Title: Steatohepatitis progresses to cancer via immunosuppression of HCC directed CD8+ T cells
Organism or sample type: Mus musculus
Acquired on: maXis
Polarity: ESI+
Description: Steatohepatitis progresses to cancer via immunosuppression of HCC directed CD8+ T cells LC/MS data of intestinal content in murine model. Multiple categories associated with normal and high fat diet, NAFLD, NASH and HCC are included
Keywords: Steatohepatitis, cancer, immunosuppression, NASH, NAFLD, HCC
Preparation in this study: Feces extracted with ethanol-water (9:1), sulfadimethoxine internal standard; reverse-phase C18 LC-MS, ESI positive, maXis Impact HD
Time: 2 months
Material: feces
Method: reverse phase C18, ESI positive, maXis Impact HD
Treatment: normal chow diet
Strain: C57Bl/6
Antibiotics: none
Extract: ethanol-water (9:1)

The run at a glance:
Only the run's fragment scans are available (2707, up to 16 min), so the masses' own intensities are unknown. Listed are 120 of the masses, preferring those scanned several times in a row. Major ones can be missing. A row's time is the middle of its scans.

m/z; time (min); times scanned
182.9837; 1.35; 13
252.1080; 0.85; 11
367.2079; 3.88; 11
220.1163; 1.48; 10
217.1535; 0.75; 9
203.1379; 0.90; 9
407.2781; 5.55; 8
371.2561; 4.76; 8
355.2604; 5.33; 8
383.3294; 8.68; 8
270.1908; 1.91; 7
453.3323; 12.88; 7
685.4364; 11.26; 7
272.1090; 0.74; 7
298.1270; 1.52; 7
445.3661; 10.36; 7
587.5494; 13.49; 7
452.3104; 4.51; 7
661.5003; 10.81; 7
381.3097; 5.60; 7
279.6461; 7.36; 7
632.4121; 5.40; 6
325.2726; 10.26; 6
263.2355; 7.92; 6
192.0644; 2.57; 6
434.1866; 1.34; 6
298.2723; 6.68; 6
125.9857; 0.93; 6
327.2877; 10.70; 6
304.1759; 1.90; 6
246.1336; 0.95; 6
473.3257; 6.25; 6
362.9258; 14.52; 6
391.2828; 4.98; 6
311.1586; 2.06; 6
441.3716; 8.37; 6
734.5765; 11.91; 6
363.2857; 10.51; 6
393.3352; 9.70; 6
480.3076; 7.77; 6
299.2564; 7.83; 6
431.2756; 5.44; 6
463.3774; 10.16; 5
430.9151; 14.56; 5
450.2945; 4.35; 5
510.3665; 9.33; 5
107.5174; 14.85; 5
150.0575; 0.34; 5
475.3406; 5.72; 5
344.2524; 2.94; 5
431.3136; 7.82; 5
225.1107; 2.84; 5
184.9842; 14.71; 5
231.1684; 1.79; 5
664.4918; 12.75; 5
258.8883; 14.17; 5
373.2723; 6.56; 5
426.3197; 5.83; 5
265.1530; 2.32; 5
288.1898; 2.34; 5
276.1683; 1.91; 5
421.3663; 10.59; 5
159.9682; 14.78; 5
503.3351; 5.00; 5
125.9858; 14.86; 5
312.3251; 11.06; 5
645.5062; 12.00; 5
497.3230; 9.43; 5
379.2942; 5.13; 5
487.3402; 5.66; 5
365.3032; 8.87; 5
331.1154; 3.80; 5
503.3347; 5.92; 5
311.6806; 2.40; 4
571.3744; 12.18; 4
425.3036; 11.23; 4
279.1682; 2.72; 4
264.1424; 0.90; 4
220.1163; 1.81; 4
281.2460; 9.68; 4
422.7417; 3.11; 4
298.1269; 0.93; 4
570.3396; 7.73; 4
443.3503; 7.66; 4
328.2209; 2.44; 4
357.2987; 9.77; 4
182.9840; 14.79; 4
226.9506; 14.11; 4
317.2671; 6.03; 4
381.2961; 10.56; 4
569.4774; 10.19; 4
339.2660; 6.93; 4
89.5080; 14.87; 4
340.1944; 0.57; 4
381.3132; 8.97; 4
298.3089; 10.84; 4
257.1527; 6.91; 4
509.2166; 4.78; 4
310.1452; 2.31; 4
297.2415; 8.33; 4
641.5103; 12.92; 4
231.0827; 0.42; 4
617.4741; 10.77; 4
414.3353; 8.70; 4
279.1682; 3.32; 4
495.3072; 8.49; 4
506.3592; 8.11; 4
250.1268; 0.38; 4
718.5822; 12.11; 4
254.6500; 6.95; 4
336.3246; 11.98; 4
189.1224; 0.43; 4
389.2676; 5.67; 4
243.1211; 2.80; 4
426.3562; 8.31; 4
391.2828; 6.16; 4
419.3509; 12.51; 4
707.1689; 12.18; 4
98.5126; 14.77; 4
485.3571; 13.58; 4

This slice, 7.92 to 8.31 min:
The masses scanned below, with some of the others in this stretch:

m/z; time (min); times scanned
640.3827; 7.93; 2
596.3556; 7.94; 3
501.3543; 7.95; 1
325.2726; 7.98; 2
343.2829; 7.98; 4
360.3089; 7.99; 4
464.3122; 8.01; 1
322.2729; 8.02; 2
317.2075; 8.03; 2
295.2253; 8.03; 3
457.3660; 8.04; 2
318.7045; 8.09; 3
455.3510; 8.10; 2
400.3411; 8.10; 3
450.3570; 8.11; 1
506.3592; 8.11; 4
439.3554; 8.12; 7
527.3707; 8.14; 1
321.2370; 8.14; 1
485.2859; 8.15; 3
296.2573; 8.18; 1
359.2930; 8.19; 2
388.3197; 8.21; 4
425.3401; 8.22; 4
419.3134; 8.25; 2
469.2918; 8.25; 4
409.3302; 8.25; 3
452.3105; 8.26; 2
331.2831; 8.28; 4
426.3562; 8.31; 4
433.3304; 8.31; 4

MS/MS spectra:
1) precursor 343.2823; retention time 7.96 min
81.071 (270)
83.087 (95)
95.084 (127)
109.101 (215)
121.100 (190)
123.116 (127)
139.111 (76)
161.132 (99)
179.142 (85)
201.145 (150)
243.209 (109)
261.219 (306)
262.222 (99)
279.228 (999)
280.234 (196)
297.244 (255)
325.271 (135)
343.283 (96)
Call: Ion formula C20H39O4+; adduct and structure open. (p = 1.00). Class: Fatty Acyls.
Assigned peaks: 343.283 C20H39O4+ (precursor) | 325.271 C20H37O3+ (H2O lost) | 297.244 C18H33O3+ (C2H6O lost) | 279.228 C18H31O2+ | 261.219 C18H29O+ | 243.209 C18H27+ | 179.142 C12H19O+ | 161.132 C12H17+ | 139.111 C9H15O+ | 123.116 C9H15+ | 121.100 C9H13+ | 109.101 C8H13+ | 95.084 C7H11+ | 81.071 C6H9+

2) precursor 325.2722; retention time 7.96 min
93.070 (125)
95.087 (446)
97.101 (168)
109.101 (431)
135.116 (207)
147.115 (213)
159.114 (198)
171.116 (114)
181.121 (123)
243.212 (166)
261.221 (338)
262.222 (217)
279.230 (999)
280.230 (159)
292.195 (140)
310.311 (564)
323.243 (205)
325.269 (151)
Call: Ion formula C20H37O3+; adduct and structure open. (p = 0.99). Class: Fatty Acyls.
Assigned peaks: 325.269 C20H37O3+ (precursor) | 279.230 C18H31O2+ (C2H6O lost) | 261.221 C18H29O+ | 181.121 C11H17O2+ | 171.116 C13H15+ | 147.115 C11H15+ | 135.116 C10H15+ | 109.101 C8H13+ | 97.101 C7H13+ | 95.087 C7H11+ | 93.070 C7H9+

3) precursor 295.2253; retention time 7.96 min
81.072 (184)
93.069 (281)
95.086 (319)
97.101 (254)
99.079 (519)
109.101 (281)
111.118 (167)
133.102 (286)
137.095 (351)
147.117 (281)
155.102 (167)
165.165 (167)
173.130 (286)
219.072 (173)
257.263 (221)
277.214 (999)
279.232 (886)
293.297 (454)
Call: Precursor loses H2O to 277.214. Candidate ion formulas, none certain: C18H31O3+, score 0.94. Assuming C18H31O3+: assigned ions: 277.214 C18H29O2+, 147.117 C11H15+, 137.095 C9H13O+, 109.101 C8H13+, 99.079 C6H11O+, 97.101 C7H13+, 95.086 C7H11+, 93.069 C7H9+. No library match.

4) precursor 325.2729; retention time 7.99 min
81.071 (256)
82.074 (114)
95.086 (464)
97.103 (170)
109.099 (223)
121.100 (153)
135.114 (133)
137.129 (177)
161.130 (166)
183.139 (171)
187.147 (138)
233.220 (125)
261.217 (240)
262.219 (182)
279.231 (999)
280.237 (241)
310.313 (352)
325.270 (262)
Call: Tentative composition C20H37O3+. This scan alone may not settle the call.

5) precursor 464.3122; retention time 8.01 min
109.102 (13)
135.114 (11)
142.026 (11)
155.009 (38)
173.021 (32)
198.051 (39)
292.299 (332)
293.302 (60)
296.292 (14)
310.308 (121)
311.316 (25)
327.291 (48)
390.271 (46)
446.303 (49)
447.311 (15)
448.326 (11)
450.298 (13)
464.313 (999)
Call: C23H47NO6P+; most likely C23H46NO6P as [M+H]+. No structure assigned. (p = 0.95). Class: Glycerophospholipids.
Chance of each structure for C23H46NO6P [M+H]+: CCCCCC=CCC=CCCCCCCCCNCCOP(=O)(O)OCC(O)CO (in silico), p=14% | not listed, p=86%
Assigned peaks: 464.313 C23H47NO6P+ (precursor) | 446.303 C23H45NO5P+ (H2O lost) | 327.291 C20H39O3+ | 310.308 C20H40NO+ | 296.292 C19H38NO+ | 292.299 C20H38N+ | 198.051 C5H13NO5P+ | 173.021 C3H10O6P+ | 155.009 C3H8O5P+

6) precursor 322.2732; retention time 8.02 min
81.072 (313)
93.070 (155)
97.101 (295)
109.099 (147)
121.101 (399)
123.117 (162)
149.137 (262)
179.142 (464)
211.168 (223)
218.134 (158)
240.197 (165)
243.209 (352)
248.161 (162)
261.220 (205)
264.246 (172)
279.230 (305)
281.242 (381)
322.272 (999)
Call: Tentative composition C20H36NO2+.

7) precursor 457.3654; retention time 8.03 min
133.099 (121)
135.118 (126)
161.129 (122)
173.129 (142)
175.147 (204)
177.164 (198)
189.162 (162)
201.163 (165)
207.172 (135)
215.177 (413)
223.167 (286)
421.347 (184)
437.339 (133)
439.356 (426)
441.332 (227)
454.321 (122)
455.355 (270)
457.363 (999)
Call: Ion formula C30H49O3+; adduct and structure open. (p = 0.99).
Chance of each structure for C30H48O3 [M+H]+: Soyasapogenol E, CC1(C)CC(=O)C2(C)CCC3(C)C(=CCC4C5(C)CCC(O)C(C)(CO)C5CCC43C)C2C1, p=6% | CC12COC(C1)C1(C)CCC3(C)C(=CCC4C5(C)CCC(O)C(C)(CO)C5CCC43C)C1C2, p=4% | 16-Deoxysaikogenin F, CC1(C)CCC23CCC4(C)C5(C)CCC6C(C)(CO)C(O)CCC6(C)C5C=CC4(OC2)C3C1, p=3% | not listed, p=87%
Assigned peaks: 457.363 C30H49O3+ (precursor) | 441.332 C29H45O3+ (CH4 lost) | 439.356 C30H47O2+ (H2O lost) | 421.347 C30H45O+ (2 H2O lost) | 223.167 C14H23O2+ | 215.177 C16H23+ | 207.172 C14H23O+ | 201.163 C15H21+ | 189.162 C14H21+ | 177.164 C13H21+ | 175.147 C13H19+

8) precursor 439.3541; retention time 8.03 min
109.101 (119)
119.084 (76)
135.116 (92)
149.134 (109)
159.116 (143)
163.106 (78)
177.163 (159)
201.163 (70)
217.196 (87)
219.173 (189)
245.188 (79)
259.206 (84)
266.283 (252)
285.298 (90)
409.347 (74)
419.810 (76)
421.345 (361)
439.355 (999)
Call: Ion formula C30H47O2+; adduct and structure open. (p = 0.91).
Assigned peaks: 439.355 C30H47O2+ (precursor) | 421.345 C30H45O+ (H2O lost) | 409.347 C29H45O+ (CH2O lost) | 259.206 C18H27O+ | 245.188 C17H25O+ | 219.173 C15H23O+ | 201.163 C15H21+ | 177.163 C13H21+ | 159.116 C12H15+ | 135.116 C10H15+ | 119.084 C9H11+ | 109.101 C8H13+

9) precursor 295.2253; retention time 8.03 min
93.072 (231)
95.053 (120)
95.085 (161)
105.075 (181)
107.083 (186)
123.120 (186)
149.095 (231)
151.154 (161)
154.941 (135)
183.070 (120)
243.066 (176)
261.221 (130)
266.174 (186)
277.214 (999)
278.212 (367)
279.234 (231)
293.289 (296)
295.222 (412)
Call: Ion formula C18H31O3+; adduct and structure open. Much of the strong signal is not assigned to this ion.

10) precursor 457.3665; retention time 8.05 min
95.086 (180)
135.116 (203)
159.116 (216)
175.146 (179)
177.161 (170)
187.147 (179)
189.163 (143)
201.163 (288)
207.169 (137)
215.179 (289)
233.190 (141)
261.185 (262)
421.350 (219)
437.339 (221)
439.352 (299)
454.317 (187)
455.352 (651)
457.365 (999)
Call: Ion formula C30H49O3+; adduct and structure open. This scan alone may not settle the call. (p = 0.97).
Chance of each structure for C30H48O3 [M+H]+: CC1CCC2(C=O)CCC3(C)C(=CCC4C5(C)CC(O)C(O)C(C)(C)C5CCC43C)C2C1C, p=7% | CC12COC(C1)C1(C)CCC3(C)C(=CCC4C5(C)CCC(O)C(C)(CO)C5CCC43C)C1C2, p=5% | Soyasapogenol E, CC1(C)CC(=O)C2(C)CCC3(C)C(=CCC4C5(C)CCC(O)C(C)(CO)C5CCC43C)C2C1, p=3% | not listed, p=85%
Assigned peaks: 457.365 C30H49O3+ (precursor) | 439.352 C30H47O2+ (H2O lost) | 261.185 C17H25O2+ | 233.190 C16H25O+ | 215.179 C16H23+ | 201.163 C15H21+ | 189.163 C14H21+ | 187.147 C14H19+ | 175.146 C13H19+ | 159.116 C12H15+ | 135.116 C10H15+ | 95.086 C7H11+

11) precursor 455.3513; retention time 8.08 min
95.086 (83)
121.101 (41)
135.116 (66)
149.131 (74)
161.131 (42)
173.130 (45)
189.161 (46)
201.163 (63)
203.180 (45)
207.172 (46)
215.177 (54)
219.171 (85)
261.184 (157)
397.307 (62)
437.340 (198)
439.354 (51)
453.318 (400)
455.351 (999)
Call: C30H47O3+; most likely C30H46O3 as [M+H]+. No structure assigned. (p = 0.79). Class: Prenol lipids.
Assigned peaks: 455.351 C30H47O3+ (precursor) | 437.340 C30H45O2+ (H2O lost) | 397.307 C27H41O2+ (C3H6O lost) | 261.184 C17H25O2+ | 207.172 C14H23O+ | 203.180 C15H23+ | 201.163 C15H21+ | 161.131 C12H17+ | 149.131 C11H17+ | 135.116 C10H15+ | 121.101 C9H13+ | 95.086 C7H11+

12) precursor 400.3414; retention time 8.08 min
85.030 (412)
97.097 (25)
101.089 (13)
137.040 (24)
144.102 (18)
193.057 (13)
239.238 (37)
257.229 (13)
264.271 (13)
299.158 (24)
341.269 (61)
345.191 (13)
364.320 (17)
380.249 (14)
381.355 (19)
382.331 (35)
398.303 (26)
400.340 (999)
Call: Ion formula C23H46NO4+; adduct and structure open.

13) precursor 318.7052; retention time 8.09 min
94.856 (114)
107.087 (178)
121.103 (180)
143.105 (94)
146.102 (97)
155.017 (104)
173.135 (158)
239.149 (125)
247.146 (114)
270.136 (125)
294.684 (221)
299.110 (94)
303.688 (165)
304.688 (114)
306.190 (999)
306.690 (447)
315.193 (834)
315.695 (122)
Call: No formula scored well. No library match.

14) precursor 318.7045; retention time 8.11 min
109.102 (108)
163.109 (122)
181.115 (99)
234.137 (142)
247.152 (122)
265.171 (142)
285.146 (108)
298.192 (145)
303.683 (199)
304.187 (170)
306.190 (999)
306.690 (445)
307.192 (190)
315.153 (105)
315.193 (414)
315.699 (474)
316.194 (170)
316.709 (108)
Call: By mass alone: 109.102 C8H13+. No formula scored well. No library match.

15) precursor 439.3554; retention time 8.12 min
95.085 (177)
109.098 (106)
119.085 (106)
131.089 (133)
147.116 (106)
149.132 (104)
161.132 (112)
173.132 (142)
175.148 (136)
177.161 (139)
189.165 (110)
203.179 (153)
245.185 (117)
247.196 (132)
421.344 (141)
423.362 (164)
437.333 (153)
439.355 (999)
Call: Ion formula C30H47O2+; adduct and structure open.

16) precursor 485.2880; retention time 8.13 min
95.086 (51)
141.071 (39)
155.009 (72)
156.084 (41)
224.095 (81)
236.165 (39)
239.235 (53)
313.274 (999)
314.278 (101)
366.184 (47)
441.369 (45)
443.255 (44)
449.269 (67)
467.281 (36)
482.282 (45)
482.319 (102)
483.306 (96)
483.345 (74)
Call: Likely the lipid LPG 16:0 (C22H45O9P, [M+H]+). (p = 0.75).
Assigned peaks: 449.269 C22H42O7P+ (2 H2O lost) | 313.274 C19H37O3+ | 239.235 C16H31O+ | 155.009 C3H8O5P+ | 95.086 C7H11+

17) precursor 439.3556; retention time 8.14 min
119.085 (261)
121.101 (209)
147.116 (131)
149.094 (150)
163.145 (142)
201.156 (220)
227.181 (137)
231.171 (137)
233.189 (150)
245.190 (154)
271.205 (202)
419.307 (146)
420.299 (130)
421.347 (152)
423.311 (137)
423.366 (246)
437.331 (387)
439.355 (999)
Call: Tentative composition C30H47O2+.

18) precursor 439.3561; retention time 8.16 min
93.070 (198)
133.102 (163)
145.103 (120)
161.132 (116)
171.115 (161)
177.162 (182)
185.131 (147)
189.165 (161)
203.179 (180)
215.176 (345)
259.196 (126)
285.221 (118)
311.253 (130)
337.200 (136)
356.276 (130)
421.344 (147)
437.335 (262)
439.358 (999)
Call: Ion formula C30H47O2+; adduct and structure open.

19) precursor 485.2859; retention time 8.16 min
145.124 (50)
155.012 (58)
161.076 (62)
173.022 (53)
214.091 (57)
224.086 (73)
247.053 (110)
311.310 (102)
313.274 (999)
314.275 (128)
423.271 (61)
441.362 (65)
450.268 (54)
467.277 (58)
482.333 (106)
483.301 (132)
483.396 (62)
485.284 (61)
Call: Likely the lipid LPG 16:0 (C22H45O9P, [M+H]+). (p = 0.75).
Assigned peaks: 485.284 C22H46O9P+ (precursor) | 467.277 C22H44O8P+ (H2O lost) | 313.274 C19H37O3+

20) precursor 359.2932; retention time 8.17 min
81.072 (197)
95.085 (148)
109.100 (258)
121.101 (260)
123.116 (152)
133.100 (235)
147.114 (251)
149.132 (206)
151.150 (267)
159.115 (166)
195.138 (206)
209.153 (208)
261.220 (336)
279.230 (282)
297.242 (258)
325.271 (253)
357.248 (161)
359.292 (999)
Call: Ion formula C24H39O2+; adduct and structure open.

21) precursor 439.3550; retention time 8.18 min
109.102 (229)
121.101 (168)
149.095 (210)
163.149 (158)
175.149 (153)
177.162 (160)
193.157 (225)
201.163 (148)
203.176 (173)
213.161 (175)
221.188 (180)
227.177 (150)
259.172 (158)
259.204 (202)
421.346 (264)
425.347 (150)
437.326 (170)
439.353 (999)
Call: Ion formula C30H47O2+; adduct and structure open.

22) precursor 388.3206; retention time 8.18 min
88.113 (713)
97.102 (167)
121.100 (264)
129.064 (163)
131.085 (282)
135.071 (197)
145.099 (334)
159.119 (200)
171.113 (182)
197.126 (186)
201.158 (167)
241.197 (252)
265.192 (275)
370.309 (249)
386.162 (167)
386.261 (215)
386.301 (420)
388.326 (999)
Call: Precursor loses H2O to 370.309. By mass alone: 131.085 C10H11+, 97.102 C7H13+, 88.113 C5H14N+. No formula scored well. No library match.

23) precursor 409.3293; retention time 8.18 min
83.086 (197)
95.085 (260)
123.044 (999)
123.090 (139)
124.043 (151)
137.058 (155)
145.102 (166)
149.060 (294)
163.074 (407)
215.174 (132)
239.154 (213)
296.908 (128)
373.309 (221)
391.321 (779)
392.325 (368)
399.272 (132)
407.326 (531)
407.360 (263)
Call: Precursor loses H2O to 391.321, 2 H2O to 373.309. By mass alone: 145.102 C11H13+, 95.085 C7H11+, 83.086 C6H11+. No formula scored well. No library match.

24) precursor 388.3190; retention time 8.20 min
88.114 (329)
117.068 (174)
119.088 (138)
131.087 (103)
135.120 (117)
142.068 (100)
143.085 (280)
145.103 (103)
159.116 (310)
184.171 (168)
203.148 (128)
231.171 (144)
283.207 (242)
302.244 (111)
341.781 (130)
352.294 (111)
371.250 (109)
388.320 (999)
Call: Tentative composition C25H42NO2+. This scan alone may not settle the call.

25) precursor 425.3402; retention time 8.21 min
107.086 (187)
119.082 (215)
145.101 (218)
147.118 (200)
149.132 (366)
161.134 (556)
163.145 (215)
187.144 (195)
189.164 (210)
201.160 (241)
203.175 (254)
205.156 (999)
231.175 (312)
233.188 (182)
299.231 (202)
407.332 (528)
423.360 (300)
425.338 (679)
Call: Tentative composition C29H45O2+. Possibly formed in the source. (p = 0.82).
Assigned peaks: 425.338 C29H45O2+ (precursor) | 407.332 C29H43O+ (H2O lost) | 233.188 C16H25O+ | 231.175 C16H23O+ | 205.156 C14H21O+ | 189.164 C14H21+ | 149.132 C11H17+ | 147.118 C11H15+ | 145.101 C11H13+ | 107.086 C8H11+

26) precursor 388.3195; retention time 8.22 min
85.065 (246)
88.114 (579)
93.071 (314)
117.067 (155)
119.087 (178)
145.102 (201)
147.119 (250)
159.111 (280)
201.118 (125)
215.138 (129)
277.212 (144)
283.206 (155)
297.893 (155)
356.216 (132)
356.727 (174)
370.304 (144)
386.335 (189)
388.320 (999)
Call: Tentative composition C25H42NO2+. Much of the strong signal is not assigned to this ion.

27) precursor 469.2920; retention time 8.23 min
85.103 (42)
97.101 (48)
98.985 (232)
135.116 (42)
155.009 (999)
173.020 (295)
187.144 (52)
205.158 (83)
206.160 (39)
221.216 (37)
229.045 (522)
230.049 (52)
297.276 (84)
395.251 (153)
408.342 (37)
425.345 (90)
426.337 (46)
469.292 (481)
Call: A weak lead: LPG O-16:1, C22H45O8P, [M+H]+. (p = 0.59).
Assigned peaks: 469.292 C22H46O8P+ (precursor) | 395.251 C19H40O6P+ (C3H6O2 lost) | 297.276 C19H37O2+ | 229.045 C6H14O7P+ | 205.158 C14H21O+ | 173.020 C3H10O6P+ | 155.009 C3H8O5P+ | 135.116 C10H15+ | 98.985 H4O4P+ | 97.101 C7H13+

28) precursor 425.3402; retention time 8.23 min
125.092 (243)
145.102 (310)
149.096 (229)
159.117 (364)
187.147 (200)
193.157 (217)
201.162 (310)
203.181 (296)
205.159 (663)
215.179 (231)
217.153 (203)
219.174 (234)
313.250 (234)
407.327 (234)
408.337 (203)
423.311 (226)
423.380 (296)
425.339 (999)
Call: Candidate ion formulas, none certain: C29H45O2+, score 0.88. Assuming C29H45O2+: assigned ions: 407.327 C29H43O+, 313.250 C22H33O+, 219.174 C15H23O+, 215.179 C16H23+, 205.159 C14H21O+, 201.162 C15H21+, 193.157 C13H21O+, 187.147 C14H19+, 159.117 C12H15+, 149.096 C10H13O+, 145.102 C11H13+. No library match.

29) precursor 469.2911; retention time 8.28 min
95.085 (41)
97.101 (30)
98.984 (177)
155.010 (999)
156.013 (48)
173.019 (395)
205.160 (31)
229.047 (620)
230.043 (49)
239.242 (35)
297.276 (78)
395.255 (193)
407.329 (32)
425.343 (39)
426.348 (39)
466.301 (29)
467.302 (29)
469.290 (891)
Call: Lipid LPG O-16:1 (C22H45O8P, [M+H]+); chains and positions are not fixed. (p = 0.92).
Assigned peaks: 469.290 C22H46O8P+ (precursor) | 395.255 C19H40O6P+ (C3H6O2 lost) | 297.276 C19H37O2+ | 173.019 C3H10O6P+ | 155.010 C3H8O5P+ | 98.984 H4O4P+ | 95.085 C7H11+

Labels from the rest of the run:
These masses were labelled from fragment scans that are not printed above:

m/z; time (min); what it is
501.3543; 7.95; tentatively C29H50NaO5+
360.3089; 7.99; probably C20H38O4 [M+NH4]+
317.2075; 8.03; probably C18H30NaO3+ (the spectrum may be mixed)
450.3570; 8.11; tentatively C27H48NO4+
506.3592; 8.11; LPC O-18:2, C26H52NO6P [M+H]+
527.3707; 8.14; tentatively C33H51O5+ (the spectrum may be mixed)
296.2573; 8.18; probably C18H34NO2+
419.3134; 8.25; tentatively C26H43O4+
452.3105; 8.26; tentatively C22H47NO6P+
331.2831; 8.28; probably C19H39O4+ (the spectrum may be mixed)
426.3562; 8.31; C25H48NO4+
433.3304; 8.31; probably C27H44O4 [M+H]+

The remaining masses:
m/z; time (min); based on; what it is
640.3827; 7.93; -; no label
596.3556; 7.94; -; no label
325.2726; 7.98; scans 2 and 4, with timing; probably [M+H-H2O]+ of the molecule that gives 360.3089 (C20H38O4)
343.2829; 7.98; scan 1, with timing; probably [M+H]+ of the molecule that gives 360.3089 (C20H38O4)
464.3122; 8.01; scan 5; probably C23H46NO6P [M+H]+
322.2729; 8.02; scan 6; tentatively C20H36NO2+
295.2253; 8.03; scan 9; probably C18H31O3+ (the spectrum may be mixed)
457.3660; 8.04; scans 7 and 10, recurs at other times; C30H49O3+ (perhaps background, or a peak's tail)
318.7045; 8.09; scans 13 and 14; no label
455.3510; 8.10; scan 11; probably C30H46O3 [M+H]+
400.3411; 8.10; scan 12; probably C23H46NO4+
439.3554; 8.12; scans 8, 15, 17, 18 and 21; C30H47O2+
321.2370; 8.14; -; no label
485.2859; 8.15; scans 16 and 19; likely LPG 16:0, C22H45O9P [M+H]+
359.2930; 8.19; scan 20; probably C24H39O2+
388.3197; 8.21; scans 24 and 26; tentatively C25H42NO2+
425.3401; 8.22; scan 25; tentatively C29H45O2+
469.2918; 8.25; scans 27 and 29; LPG O-16:1, C22H45O8P [M+H]+
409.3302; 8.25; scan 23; no label

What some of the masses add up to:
- At 7.99 min, 3 masses probably come from one molecule, C20H38O4: 360.3089 [M+NH4]+, 343.2829 [M+H]+ and 325.2726 [M+H-H2O]+.